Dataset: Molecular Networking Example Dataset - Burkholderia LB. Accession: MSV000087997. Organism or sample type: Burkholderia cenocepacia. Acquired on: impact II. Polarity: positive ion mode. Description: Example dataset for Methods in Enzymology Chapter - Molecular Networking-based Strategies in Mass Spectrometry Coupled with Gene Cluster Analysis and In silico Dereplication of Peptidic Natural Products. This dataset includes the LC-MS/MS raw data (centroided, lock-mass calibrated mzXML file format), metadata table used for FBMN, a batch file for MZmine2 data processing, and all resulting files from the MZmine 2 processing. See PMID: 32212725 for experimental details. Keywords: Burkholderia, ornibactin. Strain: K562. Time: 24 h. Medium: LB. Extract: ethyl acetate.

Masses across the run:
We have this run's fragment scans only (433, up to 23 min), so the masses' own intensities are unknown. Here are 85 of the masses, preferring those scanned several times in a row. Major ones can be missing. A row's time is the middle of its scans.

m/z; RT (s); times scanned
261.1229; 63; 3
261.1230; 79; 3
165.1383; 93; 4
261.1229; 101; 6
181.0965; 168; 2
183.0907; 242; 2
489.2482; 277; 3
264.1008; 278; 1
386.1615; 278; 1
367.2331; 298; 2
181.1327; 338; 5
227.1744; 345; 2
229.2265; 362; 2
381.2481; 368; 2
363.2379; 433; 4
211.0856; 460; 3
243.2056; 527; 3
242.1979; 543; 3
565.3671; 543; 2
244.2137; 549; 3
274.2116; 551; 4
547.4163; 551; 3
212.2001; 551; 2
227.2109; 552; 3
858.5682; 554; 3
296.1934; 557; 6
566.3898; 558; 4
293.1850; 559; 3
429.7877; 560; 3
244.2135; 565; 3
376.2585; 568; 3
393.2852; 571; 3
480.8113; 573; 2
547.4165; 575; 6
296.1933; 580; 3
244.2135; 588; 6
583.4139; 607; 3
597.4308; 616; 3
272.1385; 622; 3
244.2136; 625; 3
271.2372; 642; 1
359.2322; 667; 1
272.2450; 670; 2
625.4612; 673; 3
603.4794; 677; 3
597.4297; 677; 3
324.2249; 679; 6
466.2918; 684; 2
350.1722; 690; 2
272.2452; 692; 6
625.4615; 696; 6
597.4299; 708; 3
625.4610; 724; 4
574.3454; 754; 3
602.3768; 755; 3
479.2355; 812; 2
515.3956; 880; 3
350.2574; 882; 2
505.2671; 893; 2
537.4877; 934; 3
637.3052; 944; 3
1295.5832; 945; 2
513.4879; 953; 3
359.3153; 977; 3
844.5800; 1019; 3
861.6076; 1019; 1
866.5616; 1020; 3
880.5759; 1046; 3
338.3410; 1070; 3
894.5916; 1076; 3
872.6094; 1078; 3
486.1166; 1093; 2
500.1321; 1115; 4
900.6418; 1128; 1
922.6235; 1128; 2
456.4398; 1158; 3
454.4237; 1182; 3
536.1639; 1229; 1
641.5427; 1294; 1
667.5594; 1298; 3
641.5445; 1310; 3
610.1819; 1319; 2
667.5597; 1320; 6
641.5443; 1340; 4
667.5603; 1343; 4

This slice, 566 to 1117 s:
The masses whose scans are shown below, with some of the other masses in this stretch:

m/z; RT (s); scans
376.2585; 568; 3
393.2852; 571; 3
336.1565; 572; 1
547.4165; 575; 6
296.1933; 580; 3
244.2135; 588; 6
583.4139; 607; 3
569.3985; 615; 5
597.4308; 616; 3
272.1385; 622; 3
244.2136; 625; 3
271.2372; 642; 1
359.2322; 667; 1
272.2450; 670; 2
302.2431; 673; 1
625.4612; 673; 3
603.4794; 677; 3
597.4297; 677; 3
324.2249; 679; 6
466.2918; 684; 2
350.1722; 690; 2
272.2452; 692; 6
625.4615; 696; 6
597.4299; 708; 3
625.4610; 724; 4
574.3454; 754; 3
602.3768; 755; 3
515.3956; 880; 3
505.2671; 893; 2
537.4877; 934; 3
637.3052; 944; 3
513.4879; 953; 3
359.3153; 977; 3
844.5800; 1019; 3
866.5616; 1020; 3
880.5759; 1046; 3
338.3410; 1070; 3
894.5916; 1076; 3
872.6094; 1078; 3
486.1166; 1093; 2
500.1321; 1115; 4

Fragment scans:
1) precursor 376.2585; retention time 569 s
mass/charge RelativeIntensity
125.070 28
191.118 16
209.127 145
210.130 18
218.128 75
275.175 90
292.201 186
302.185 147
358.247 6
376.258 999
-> Composition C21H34N3O3+; not identified further. Class: Benzene and substituted derivatives.
Peak assignments: m/z 125.070 C6H9N2O+; m/z 191.118 C11H15N2O+ (C10H19NO2 lost); m/z 209.127 C11H17N2O2+ (C10H17NO lost); m/z 218.128 C12H16N3O+ (C9H18O2 lost); m/z 275.175 C16H23N2O2+ (C5H11NO lost); m/z 292.201 C16H26N3O2+ (C5H8O lost); m/z 302.185 C17H24N3O2+ (C4H10O lost); m/z 376.258 C21H34N3O3+ precursor

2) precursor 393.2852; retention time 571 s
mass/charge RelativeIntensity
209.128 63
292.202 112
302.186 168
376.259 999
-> [M+NH4]+ of C21H33N3O3; best candidate, uncertain: CC(C)(C)C(=O)Nc1cc(NC(=O)C(C)(C)C)cc(NC(=O)C(C)(C)C)c1.
Possible structures for C21H33N3O3 [M+NH4]+ (probability): CC(C)(C)C(=O)Nc1cc(NC(=O)C(C)(C)C)cc(NC(=O)C(C)(C)C)c1 (60%); other (40%)
Peak assignments: m/z 209.128 C11H17N2O2+ (C10H20N2O lost); m/z 292.202 C16H26N3O2+ (C5H11NO lost); m/z 302.186 C19H26O3+•; m/z 376.259 C21H34N3O3+ (NH3 lost)

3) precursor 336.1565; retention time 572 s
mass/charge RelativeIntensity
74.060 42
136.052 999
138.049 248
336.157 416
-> Best ion formula, uncertain: C19H23NNaO3+.
Peak assignments: m/z 74.060 C3H8NO+; m/z 136.052 C8H8O2+•; m/z 336.157 C19H23NNaO3+ precursor

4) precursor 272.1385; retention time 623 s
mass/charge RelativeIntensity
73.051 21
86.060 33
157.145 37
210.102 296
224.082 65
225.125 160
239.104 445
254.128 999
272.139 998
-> Ion C15H18N3O2+, likely [M+H]+ of C15H17N3O2; structure open.
Peak assignments: m/z 210.102 C13H12N3+ (C2H6O2 lost); m/z 224.082 C13H10N3O+; m/z 225.125 C14H15N3+•; m/z 239.104 C14H13N3O+•; m/z 254.128 C15H16N3O+ (H2O lost); m/z 272.139 C15H18N3O2+ precursor

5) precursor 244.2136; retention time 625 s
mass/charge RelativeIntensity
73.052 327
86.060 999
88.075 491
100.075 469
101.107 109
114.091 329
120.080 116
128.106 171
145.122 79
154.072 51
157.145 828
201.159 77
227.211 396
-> Fragments with one fitting formula: 101.107 C5H13N2+.

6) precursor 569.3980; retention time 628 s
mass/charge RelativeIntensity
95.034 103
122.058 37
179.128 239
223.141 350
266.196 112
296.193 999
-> Best ion formula, uncertain: C26H54N6NaO6+.

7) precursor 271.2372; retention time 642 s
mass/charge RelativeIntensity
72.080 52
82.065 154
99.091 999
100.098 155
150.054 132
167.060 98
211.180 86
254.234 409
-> Formula candidates: C15H31N2O2+, score 0.68. Top candidate: [M+H]+ of C15H30N2O2. If C15H31N2O2+: peaks explained: 211.180 C12H23N2O+, 99.091 C5H11N2+, 82.065 C5H8N+, 72.080 C4H10N+.

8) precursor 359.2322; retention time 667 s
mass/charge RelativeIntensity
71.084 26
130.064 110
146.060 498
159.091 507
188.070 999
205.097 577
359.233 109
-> [M+H]+, C21H30N2O3, C(CCCCCC)CCC(=O)NC(Cc1c[nH]c2ccccc12)C(=O)O, C10:0 N-Acyl Tryptophan [level 2].
Peak assignments: m/z 130.064 C9H8N+ indolylmethyl (quinolinium); m/z 146.060 C9H8NO+; m/z 159.091 C10H11N2+ tryptophan immonium; m/z 188.070 C11H10NO2+ (piece *C(Cc1c[nH]c2ccccc12)C(=O)O); m/z 205.097 C11H13N2O2+ (piece *NC(Cc1c[nH]c2ccccc12)C(=O)O); m/z 359.233 C21H31N2O3+ precursor

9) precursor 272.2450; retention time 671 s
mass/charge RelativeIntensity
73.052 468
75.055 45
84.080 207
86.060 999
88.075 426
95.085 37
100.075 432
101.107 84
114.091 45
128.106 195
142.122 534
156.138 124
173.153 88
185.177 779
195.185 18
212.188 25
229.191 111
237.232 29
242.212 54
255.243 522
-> Fragments with one fitting formula: 101.107 C5H13N2+.

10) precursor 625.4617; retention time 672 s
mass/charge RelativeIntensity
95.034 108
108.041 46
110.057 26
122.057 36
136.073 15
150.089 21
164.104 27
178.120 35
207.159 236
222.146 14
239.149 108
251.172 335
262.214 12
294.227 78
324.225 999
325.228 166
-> Best ion formula, uncertain: C30H62N6NaO6+.
Peak assignments: m/z 108.041 C4H7NNaO+

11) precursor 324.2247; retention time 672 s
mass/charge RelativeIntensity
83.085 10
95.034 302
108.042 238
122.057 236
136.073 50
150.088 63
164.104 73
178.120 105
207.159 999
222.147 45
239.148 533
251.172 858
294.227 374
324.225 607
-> Ion C15H31N3NaO3+, likely [M+Na]+ of C15H31N3O3; structure open. This ion alone may not settle the call.
Peak assignments: m/z 108.042 C4H7NNaO+; m/z 122.057 C5H9NNaO+; m/z 136.073 C6H11NNaO+ (C9H20N2O2 lost); m/z 150.088 C7H13NNaO+ (C8H18N2O2 lost); m/z 164.104 C8H15NNaO+ (C7H16N2O2 lost); m/z 178.120 C9H17NNaO+ (C6H14N2O2 lost); m/z 222.147 C11H21NNaO2+ (C4H10N2O lost); m/z 251.172 C12H24N2NaO2+ (C3H7NO lost); m/z 324.225 C15H31N3NaO3+ precursor

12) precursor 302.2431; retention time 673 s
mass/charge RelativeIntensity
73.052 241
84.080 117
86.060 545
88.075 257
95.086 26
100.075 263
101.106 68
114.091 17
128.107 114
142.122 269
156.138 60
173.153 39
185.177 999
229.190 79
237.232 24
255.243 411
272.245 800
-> Level 3: related to the [M+H]+ ion of Fragin, CCCCCCCC(=O)NCC(C(C)C)[N+]([O-])=NO, with +C2H4 (+28.0313 Da). That gives C15H31N3O3 ([M+H]+). Likely change: C2H4 more (chain two carbons longer, or two methyls). Treat the relationship as a lead only.
Peak assignments: m/z 84.080 C5H10N+; m/z 86.060 C4H8NO+; m/z 88.075 C4H10NO+; m/z 100.075 C5H10NO+; m/z 101.106 C5H13N2+; m/z 114.091 C6H12NO+ (C9H20N2O2 lost); m/z 128.107 C7H14NO+ (C8H18N2O2 lost); m/z 142.122 C8H16NO+ (C7H16N2O2 lost); m/z 156.138 C9H18NO+ (C6H14N2O2 lost); m/z 173.153 C10H21O2+ (C5H11N3O lost); m/z 229.190 C12H25N2O2+ (C3H7NO lost)

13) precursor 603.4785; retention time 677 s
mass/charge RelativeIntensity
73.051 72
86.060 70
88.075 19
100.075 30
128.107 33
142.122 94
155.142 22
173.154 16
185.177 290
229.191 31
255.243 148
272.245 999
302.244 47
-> Appears at about the same time as scan 12, and together they fit one molecule, C15H31N3O3, as [M+H]+ there and [2M+H]+ here. That would make the ion C30H63N6O6+.
Possible structures for C15H31N3O3 [2M+H]+ (probability): CCCCCCCCCC(=O)NCC(C(C)C)[N+]([O-])=NO (in silico) (21%); other (79%)
Peak assignments: m/z 86.060 C4H8NO+; m/z 142.122 C8H16NO+; m/z 255.243 C15H31N2O+; m/z 302.244 C15H32N3O3+

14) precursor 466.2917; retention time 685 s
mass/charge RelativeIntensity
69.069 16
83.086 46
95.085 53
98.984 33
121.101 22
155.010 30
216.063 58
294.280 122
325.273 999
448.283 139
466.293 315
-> Level 3: LPE 17:1 | C22H44NO7P | [M+H]+.
Peak assignments: m/z 83.086 C6H11+; m/z 95.085 C7H11+; m/z 294.280 C19H36NO+ (C3H9O6P lost); m/z 325.273 C20H37O3+ (C2H8NO4P lost); m/z 448.283 C22H43NO6P+ (H2O lost); m/z 466.293 C22H45NO7P+ precursor

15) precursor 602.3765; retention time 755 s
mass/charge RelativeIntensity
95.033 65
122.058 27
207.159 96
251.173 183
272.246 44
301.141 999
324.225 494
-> Formula candidates: C29H58NNaO8P+, score 0.14.

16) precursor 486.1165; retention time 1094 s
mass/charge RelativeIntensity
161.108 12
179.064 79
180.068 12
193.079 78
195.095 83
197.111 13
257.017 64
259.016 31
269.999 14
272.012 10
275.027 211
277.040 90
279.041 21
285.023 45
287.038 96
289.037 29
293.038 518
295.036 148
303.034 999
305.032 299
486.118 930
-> Formula candidates: C19H24N3O10S+, score 0.13.

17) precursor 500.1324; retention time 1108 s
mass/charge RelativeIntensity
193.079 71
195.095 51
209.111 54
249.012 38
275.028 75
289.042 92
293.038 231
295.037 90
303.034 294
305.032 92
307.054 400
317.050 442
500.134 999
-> Formula candidates: C20H26N3O10S+, score 0.10.

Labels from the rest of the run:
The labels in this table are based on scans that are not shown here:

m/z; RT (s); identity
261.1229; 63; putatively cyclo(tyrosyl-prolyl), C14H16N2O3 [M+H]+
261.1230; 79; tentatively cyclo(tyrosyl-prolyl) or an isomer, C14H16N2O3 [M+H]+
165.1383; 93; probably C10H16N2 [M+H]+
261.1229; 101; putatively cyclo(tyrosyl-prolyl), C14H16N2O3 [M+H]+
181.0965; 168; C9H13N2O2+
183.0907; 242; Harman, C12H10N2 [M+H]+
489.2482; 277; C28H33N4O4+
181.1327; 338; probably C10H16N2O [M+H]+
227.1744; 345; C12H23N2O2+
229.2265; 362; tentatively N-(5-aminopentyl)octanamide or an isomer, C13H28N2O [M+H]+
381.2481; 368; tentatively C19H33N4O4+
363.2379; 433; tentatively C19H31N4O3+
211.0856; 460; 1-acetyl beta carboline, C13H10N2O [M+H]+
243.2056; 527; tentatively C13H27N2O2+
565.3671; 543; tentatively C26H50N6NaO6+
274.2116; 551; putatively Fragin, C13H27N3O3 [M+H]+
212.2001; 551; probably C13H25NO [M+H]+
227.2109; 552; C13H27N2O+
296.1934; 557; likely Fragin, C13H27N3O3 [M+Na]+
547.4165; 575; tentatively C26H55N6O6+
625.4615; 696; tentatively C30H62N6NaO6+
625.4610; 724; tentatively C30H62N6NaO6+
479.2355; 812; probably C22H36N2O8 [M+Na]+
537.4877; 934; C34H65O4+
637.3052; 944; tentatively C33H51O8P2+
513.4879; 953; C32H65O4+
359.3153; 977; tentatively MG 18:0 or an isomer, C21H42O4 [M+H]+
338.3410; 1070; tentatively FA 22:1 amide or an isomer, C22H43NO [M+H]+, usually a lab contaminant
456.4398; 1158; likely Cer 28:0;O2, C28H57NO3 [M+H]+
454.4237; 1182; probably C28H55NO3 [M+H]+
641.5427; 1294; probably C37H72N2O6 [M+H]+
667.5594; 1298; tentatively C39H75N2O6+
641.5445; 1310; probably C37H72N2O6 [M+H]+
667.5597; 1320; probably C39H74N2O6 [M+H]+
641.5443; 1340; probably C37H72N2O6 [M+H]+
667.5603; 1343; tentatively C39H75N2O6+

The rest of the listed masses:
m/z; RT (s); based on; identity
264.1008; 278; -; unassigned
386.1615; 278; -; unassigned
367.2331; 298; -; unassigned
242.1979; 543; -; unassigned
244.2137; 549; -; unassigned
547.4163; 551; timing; probably [2M+H]+ of the molecule that gives 274.2116 (putatively Fragin)
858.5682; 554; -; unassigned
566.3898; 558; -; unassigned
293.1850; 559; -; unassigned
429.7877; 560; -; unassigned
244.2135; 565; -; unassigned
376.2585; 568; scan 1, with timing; probably [M+H]+ of the molecule that gives 393.2852 (C21H33N3O3), usually a lab contaminant
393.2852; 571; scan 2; tentatively CC(C)(C)C(=O)Nc1cc(NC(=O)C(C)(C)C)cc(NC(=O)C(C)(C)C)c1, C21H33N3O3 [M+NH4]+, usually a lab contaminant
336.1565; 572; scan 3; tentatively C19H23NNaO3+
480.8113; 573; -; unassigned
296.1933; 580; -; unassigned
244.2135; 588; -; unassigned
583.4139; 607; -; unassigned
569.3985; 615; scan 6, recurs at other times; tentatively C26H54N6NaO6+ (perhaps background, or a peak's tail)
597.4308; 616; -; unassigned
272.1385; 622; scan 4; probably C15H17N3O2 [M+H]+
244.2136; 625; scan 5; unassigned
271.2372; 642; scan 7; unassigned
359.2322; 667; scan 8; putatively C10:0 N-Acyl Tryptophan, C21H30N2O3 [M+H]+
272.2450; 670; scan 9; unassigned
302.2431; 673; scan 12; probably C15H31N3O3 [M+H]+
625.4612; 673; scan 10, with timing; probably [2M+Na]+ of the molecule that gives 302.2431 (C15H31N3O3)
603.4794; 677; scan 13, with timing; probably [2M+H]+ of the molecule that gives 302.2431 (C15H31N3O3)
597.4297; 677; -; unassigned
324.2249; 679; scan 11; probably C15H31N3O3 [M+Na]+
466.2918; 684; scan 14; LPE 17:1, C22H44NO7P [M+H]+
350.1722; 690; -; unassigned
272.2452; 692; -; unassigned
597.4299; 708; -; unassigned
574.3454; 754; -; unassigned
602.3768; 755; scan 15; unassigned
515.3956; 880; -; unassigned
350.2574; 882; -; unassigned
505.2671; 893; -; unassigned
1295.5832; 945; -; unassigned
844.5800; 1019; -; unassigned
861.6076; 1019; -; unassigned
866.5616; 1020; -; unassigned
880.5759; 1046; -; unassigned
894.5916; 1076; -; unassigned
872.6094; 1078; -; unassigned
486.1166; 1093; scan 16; unassigned
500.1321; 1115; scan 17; unassigned
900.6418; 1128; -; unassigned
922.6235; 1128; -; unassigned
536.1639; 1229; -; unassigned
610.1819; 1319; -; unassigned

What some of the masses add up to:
- At 551 s, 2 masses probably come from one molecule, putatively Fragin (C13H27N3O3): 274.2116 [M+H]+ and 547.4163 [2M+H]+.
- At 571 s, 2 masses probably come from one molecule, tentatively CC(C)(C)C(=O)Nc1cc(NC(=O)C(C)(C)C)cc(NC(=O)C(C)(C)C)c1 (C21H33N3O3), usually a lab contaminant: 393.2852 [M+NH4]+ and 376.2585 [M+H]+.
- At 673 s, 3 masses probably come from one molecule, C15H31N3O3: 302.2431 [M+H]+, 603.4794 [2M+H]+ and 625.4612 [2M+Na]+.